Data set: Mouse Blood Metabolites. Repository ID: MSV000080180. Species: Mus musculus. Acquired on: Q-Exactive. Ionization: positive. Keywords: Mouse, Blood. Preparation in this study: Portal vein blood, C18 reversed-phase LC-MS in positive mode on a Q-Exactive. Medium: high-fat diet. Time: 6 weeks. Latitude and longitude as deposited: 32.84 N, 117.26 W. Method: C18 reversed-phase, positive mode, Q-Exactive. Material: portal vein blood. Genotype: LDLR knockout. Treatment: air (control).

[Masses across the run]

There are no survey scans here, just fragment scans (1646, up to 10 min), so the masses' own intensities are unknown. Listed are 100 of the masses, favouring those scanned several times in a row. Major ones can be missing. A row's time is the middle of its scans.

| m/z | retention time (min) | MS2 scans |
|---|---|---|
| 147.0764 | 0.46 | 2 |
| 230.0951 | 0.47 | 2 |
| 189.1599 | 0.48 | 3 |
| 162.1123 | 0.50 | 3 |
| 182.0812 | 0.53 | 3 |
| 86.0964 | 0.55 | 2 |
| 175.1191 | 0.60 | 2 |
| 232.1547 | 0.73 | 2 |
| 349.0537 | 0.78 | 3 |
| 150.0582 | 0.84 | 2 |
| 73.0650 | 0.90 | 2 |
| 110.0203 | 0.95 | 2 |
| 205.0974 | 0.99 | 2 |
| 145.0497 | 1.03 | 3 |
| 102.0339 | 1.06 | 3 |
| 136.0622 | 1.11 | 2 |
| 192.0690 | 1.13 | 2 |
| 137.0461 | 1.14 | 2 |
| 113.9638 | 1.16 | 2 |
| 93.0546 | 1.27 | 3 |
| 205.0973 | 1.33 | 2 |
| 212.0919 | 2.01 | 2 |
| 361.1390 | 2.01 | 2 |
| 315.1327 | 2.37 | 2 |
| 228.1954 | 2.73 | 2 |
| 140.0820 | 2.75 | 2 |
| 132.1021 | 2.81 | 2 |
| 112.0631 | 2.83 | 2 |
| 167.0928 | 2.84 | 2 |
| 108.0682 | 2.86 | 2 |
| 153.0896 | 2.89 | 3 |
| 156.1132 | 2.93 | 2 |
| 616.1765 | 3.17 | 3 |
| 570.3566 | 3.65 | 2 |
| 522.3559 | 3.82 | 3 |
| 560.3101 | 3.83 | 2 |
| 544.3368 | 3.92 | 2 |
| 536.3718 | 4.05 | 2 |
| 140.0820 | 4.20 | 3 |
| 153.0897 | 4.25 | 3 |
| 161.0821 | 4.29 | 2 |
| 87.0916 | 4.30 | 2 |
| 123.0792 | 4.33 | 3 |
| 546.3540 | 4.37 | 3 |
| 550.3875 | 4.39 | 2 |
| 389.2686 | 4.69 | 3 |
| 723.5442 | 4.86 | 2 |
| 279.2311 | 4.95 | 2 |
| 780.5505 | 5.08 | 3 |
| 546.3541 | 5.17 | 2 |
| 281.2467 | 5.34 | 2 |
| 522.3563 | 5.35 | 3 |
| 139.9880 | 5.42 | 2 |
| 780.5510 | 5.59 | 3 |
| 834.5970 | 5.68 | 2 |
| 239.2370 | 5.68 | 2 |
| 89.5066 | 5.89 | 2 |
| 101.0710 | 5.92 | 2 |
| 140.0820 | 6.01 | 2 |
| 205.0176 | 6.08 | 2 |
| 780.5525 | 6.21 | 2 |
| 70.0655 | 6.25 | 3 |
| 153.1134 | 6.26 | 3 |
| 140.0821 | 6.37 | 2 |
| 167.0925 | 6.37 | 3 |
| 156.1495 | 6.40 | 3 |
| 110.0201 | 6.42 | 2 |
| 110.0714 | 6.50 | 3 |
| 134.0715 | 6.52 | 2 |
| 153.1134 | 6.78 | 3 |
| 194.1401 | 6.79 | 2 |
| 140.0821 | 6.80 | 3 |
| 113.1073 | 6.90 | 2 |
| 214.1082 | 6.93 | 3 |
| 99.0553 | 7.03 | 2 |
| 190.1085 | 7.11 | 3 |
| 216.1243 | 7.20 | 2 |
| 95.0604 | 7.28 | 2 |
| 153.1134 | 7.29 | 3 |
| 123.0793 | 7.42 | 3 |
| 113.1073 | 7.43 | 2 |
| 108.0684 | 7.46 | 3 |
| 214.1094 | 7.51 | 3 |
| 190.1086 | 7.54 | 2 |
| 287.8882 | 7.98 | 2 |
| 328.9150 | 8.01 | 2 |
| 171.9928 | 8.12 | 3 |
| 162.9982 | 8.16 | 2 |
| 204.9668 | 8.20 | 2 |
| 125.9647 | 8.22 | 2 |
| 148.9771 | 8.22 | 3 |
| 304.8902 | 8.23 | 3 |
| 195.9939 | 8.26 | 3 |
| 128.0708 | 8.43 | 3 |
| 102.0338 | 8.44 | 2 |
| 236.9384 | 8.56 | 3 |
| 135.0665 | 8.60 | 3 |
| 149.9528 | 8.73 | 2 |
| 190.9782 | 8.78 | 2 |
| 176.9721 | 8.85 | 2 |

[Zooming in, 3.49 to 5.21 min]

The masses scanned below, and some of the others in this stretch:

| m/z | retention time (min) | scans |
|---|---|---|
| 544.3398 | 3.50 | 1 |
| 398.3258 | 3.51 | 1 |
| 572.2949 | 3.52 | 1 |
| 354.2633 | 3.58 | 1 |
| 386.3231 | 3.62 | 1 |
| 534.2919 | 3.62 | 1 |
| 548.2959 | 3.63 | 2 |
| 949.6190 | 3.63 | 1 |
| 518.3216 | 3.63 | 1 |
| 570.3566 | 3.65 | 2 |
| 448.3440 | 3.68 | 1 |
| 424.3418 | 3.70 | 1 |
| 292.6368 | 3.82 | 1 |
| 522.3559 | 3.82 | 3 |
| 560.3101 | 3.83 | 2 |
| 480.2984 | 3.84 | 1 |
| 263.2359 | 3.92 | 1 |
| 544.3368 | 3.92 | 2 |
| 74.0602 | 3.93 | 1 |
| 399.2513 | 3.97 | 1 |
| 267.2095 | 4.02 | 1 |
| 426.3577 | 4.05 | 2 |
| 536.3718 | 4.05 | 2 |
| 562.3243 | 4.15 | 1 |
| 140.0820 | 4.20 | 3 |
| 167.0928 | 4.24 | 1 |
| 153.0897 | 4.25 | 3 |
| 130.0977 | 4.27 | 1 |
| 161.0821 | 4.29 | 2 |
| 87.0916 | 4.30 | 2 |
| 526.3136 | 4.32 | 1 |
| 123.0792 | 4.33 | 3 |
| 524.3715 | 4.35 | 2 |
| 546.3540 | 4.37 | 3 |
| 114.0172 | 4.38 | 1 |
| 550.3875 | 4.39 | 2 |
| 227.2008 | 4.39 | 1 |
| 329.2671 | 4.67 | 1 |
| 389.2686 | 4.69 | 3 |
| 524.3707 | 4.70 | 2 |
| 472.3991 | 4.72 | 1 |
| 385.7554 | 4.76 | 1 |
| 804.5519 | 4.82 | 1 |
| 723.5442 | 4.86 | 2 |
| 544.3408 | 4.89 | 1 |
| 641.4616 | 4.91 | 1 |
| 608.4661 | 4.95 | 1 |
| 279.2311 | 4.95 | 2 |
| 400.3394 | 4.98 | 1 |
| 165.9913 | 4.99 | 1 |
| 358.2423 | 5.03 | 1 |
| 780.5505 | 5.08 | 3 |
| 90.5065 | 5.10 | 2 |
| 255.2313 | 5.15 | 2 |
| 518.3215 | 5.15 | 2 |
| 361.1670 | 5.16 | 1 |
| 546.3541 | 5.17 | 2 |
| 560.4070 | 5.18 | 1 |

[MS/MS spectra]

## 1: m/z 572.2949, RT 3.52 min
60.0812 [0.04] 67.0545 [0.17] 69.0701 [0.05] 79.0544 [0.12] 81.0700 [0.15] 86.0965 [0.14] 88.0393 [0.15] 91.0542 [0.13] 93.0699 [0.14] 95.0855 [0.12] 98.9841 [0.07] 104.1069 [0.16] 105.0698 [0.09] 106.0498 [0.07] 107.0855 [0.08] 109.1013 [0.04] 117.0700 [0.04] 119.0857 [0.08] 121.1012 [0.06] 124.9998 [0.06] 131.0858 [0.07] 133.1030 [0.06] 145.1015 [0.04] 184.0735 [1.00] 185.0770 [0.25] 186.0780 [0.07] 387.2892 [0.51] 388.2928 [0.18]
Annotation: Tentatively the lipid LPS 22:5 (C28H46NO9P, [M+H]+). This scan alone may not settle the call. (p = 0.57)

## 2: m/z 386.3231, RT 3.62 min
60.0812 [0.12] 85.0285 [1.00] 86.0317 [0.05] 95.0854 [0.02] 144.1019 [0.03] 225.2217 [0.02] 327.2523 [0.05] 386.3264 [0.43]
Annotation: Peaks explained: 327.2523 C19H35O4+, 85.0285 C4H5O2+, 60.0812 C3H10N+. Tentative composition C22H44NO4+. (p = 0.80)

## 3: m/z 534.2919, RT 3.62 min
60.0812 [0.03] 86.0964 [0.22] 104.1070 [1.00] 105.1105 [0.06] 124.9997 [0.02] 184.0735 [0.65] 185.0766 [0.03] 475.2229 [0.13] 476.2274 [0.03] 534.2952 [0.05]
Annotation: Fragment formulas: 475.2229 C21H41KO7P+, 104.1070 C5H14NO+, 86.0964 C5H12N+. Tentatively the lipid LPC 16:0 (C24H50NO7P, [M+K]+). (p = 0.56)

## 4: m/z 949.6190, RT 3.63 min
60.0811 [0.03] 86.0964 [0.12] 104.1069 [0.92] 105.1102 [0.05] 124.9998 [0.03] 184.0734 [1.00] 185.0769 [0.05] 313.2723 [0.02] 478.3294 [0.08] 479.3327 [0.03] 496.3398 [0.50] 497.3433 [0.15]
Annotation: Low-mass fragments fit 104.1069 C5H14NO+, 86.0964 C5H12N+. Possible markers: 104.1069 (choline). No confident formula. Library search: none.

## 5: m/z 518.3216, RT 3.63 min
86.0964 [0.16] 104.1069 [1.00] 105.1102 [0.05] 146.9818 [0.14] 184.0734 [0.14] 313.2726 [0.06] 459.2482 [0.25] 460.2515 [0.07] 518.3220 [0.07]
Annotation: Comes out with scan 3, and together they fit one molecule, C24H50NO7P, as [M+K]+ there and [M+Na]+ here. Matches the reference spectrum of LPC 16:0: C24H50NO7P, ion [M+Na]+.

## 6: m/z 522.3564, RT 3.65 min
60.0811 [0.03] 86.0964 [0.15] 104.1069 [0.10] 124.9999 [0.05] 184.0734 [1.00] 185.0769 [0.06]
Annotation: lysophosphatidylcholine; LPC 18:1; C26H52NO7P; [M+H]+.

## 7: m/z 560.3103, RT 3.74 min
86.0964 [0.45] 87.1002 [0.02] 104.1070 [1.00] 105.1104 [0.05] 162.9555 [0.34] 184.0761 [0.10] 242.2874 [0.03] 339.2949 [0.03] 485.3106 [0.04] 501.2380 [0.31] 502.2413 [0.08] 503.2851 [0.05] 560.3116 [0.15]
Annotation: Elutes with scan 6, and the two masses fit one molecule, C26H52NO7P, as [M+H]+ there and [M+K]+ here. So this ion is probably C26H52KNO7P+.

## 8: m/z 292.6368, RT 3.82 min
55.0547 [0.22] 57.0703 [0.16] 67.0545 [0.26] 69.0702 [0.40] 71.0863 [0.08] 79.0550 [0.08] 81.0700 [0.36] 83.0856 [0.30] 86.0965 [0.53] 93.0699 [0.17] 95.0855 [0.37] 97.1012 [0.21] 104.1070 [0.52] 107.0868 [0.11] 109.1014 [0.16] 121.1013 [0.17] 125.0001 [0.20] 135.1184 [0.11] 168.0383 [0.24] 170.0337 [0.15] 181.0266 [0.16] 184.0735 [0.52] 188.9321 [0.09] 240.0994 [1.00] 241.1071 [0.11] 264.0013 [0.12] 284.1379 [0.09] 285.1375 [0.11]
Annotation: Low-mass fragments fit 86.0965 C5H12N+, 83.0856 C6H11+, 81.0700 C6H9+, 69.0702 C5H9+, 67.0545 C5H7+. No confident formula. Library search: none.

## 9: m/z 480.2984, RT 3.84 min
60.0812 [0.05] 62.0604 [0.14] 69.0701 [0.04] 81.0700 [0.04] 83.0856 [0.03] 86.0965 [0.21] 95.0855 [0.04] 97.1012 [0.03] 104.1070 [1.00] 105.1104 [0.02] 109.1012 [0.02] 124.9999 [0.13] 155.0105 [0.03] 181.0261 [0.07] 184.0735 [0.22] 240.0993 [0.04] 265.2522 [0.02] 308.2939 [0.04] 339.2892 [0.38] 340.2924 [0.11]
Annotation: Low-mass fragments fit 104.1070 C5H14NO+, 86.0965 C5H12N+, 62.0604 C2H8NO+, 60.0812 C3H10N+. Possible markers: 104.1070 (choline). No confident formula. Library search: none.

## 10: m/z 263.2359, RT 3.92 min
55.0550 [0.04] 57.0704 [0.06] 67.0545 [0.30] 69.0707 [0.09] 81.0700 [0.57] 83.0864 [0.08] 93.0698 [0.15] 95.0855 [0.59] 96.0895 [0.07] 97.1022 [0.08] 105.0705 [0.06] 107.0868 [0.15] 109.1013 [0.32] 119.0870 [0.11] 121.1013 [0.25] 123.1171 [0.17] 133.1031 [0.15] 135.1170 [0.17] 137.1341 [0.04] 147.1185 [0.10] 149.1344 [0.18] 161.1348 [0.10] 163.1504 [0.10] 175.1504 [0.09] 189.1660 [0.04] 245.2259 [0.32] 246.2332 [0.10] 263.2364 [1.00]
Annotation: Neutral losses: H2O to 245.2259. Ion formula C18H31O+; adduct and structure open. (p = 1.00) Class: Fatty Acyls.

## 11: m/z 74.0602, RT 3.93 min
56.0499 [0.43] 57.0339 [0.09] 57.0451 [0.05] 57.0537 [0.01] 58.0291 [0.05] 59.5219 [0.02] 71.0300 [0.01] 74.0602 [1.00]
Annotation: Neutral losses: NH3 to 57.0339, H2O to 56.0499. Fragments: 58.0291 C2H4NO+, 57.0339 C3H5O+, 56.0499 C3H6N+. Ion formula C3H8NO+; adduct and structure open. Possibly formed in the source. (p = 1.00)

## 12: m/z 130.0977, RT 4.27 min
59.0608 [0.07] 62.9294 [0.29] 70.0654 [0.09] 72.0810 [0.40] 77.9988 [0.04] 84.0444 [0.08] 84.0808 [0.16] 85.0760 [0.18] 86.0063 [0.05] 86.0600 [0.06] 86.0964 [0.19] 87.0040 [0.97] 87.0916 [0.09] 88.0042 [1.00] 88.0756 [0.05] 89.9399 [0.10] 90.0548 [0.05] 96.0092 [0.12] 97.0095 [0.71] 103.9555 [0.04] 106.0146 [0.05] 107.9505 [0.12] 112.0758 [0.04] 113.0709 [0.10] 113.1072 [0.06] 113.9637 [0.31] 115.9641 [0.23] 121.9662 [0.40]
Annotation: Neutral losses: CH3NO to 85.0760. Tentative composition C5H12N3O+. Much of the strong signal is not assigned to this ion.

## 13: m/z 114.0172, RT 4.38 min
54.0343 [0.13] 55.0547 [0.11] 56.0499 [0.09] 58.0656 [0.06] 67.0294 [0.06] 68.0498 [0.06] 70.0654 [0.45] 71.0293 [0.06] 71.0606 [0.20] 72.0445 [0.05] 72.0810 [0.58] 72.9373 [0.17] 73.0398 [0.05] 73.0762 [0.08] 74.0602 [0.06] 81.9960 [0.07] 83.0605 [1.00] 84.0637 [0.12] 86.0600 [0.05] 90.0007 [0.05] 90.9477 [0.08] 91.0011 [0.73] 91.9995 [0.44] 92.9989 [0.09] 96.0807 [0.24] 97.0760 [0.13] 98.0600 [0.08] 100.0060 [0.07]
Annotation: Low-mass fragments fit 54.0343 C3H4N+. No confident formula. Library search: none.

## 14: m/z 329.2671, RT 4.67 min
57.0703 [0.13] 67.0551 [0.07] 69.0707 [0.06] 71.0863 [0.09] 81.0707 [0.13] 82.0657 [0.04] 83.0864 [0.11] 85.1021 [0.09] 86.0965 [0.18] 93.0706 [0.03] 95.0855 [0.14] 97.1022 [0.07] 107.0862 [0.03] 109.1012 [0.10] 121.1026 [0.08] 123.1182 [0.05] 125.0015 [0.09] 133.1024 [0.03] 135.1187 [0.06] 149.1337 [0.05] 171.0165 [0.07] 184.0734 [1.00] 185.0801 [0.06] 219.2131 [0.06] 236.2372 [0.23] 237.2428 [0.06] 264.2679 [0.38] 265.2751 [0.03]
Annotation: Low-mass fragments fit 95.0855 C7H11+, 86.0965 C5H12N+, 83.0864 C6H11+, 81.0707 C6H9+, 57.0703 C4H9+. No confident formula. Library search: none.

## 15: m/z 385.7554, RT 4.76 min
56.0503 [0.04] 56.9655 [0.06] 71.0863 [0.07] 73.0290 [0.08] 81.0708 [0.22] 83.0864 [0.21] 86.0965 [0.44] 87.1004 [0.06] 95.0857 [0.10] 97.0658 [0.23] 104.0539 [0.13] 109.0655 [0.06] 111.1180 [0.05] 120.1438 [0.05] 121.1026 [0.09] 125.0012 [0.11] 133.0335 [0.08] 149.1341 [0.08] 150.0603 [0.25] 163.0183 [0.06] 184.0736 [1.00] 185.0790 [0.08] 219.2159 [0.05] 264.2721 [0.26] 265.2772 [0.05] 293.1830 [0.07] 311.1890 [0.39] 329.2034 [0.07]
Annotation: Low-mass fragments fit 97.0658 C6H9O+, 95.0857 C7H11+, 86.0965 C5H12N+, 83.0864 C6H11+, 81.0708 C6H9+. No confident formula. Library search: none.

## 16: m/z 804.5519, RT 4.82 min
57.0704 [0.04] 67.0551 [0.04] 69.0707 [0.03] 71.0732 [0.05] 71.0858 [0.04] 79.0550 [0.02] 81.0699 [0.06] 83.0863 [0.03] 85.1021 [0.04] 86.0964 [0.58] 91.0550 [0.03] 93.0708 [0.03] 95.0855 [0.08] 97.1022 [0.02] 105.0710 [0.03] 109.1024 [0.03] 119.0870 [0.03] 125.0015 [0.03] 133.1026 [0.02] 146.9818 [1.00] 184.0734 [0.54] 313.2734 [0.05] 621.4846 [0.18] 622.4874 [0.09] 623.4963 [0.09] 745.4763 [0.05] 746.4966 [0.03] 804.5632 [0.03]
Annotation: Fragments: 146.9818 C2H5NaO4P+, 95.0855 C7H11+, 86.0964 C5H12N+, 81.0699 C6H9+. C44H80NNaO8P+; most likely C44H80NO8P as [M+Na]+. No structure assigned. (p = 0.76)

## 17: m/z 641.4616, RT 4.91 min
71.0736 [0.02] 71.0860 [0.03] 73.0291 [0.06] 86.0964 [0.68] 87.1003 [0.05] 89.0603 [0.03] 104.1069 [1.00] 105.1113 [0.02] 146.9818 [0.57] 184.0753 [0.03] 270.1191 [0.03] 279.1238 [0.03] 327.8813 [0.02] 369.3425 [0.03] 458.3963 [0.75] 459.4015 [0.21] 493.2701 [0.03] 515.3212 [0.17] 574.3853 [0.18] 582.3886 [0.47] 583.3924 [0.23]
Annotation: Neutral losses: C3H9N to 582.3886. Low-mass fragments fit 104.1069 C5H14NO+, 86.0964 C5H12N+, 73.0291 C3H5O2+. Possible markers: 104.1069 (choline). No confident formula. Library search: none.

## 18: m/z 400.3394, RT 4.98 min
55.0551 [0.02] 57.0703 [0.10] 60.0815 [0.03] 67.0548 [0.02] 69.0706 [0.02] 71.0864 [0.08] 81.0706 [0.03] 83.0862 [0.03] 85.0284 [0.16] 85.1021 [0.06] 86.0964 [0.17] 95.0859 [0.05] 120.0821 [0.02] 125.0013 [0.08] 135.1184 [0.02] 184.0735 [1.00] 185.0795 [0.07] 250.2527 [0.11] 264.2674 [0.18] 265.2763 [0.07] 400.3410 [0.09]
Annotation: Low-mass fragments fit 86.0964 C5H12N+, 85.1021 C6H13+, 85.0284 C4H5O2+, 71.0864 C5H11+, 57.0703 C4H9+. Possible markers: 85.0284 (the acylcarnitine marker). No confident formula. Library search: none.

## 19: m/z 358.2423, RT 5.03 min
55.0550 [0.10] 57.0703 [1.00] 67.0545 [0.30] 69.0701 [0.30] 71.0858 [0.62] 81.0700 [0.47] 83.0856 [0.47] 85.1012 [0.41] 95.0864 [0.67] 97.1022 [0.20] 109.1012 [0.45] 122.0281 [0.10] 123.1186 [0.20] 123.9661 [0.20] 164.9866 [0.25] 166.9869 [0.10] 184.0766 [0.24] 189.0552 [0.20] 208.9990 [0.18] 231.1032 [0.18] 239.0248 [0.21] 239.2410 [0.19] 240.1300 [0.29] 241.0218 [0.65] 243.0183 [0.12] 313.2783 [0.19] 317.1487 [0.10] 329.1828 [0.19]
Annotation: Low-mass fragments fit 95.0864 C7H11+, 83.0856 C6H11+, 81.0700 C6H9+, 71.0858 C5H11+, 57.0703 C4H9+. No confident formula. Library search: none.

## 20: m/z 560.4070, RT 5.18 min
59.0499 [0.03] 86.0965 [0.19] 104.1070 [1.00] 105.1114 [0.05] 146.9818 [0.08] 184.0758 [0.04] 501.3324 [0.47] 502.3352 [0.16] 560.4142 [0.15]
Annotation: Neutral losses: C3H9N to 501.3324. Assigned product ions: 501.3324 C25H51NaO6P+, 104.1070 C5H14NO+. Likely the lipid LPC O-20:0 (C28H60NO6P, [M+Na]+). (p = 0.78)

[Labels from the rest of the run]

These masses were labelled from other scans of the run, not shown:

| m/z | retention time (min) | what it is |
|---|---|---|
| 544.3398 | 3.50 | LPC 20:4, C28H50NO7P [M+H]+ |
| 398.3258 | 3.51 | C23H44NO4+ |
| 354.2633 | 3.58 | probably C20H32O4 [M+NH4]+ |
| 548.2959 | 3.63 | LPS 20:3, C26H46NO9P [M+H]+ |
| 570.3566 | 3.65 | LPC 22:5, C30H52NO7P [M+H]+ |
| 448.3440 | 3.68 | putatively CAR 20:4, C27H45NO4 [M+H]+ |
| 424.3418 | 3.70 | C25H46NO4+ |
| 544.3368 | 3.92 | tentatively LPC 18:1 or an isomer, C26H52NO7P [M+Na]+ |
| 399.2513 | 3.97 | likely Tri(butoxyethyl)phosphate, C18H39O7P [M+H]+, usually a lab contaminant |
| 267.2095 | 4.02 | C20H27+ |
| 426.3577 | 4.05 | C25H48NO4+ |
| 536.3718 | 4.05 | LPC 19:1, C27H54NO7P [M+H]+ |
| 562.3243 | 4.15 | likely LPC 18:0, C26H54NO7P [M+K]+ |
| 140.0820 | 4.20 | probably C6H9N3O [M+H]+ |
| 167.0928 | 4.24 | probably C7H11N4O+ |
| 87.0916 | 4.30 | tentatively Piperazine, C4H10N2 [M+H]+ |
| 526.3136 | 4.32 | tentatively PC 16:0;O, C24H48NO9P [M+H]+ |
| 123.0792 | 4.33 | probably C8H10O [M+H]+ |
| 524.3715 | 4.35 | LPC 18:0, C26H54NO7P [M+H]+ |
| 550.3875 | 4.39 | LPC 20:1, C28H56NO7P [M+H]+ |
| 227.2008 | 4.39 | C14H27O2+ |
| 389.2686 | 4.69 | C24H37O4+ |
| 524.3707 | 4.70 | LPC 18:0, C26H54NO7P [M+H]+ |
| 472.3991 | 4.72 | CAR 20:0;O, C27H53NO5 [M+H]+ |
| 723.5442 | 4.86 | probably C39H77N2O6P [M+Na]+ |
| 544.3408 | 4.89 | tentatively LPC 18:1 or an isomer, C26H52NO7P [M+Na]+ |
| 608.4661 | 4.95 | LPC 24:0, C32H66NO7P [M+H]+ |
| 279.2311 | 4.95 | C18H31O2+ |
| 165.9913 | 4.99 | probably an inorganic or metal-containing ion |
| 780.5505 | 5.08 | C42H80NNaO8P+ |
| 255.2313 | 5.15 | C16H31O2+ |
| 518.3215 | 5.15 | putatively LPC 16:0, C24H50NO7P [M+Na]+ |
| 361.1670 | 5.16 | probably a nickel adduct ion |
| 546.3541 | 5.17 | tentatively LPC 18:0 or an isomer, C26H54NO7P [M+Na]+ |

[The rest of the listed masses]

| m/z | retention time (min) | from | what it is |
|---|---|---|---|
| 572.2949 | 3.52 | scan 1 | tentatively LPS 22:5, C28H46NO9P [M+H]+ |
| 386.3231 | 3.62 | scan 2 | tentatively C22H44NO4+ |
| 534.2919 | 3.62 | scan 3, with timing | probably [M+K]+ of the molecule that gives 518.3216 (putatively LPC 16:0) |
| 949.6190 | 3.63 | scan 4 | not assigned |
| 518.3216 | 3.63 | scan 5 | putatively LPC 16:0, C24H50NO7P [M+Na]+ |
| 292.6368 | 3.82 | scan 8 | not assigned |
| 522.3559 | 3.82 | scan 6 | LPC 18:1, C26H52NO7P [M+H]+ |
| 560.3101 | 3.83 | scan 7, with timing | probably [M+K]+ of the molecule that gives 522.3559 (LPC 18:1) |
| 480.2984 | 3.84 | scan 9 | not assigned |
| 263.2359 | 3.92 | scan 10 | C18H31O+ |
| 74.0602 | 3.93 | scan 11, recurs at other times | C3H8NO+ (perhaps background, or a peak's tail) |
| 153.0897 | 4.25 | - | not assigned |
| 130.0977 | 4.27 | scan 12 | tentatively C5H12N3O+ (the spectrum may be mixed) |
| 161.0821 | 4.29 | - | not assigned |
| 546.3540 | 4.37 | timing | probably [M+Na]+ of the molecule that gives 524.3715 (LPC 18:0) |
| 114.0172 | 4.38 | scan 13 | not assigned |
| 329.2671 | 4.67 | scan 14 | not assigned |
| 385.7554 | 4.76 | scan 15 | not assigned |
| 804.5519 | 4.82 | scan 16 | probably C44H80NO8P [M+Na]+ |
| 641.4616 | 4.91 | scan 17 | not assigned |
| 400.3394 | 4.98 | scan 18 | not assigned |
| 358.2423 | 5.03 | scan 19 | not assigned |
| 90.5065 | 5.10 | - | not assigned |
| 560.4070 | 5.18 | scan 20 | likely LPC O-20:0, C28H60NO6P [M+Na]+ |

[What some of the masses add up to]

- At 3.63 min, 2 masses probably come from one molecule, putatively LPC 16:0 (C24H50NO7P): 518.3216 [M+Na]+ and 534.2919 [M+K]+.
- At 3.82 min, 2 masses probably come from one molecule, LPC 18:1 (C26H52NO7P): 522.3559 [M+H]+ and 560.3101 [M+K]+.
- At 4.35 min, 2 masses probably come from one molecule, LPC 18:0 (C26H54NO7P): 524.3715 [M+H]+ and 546.3540 [M+Na]+.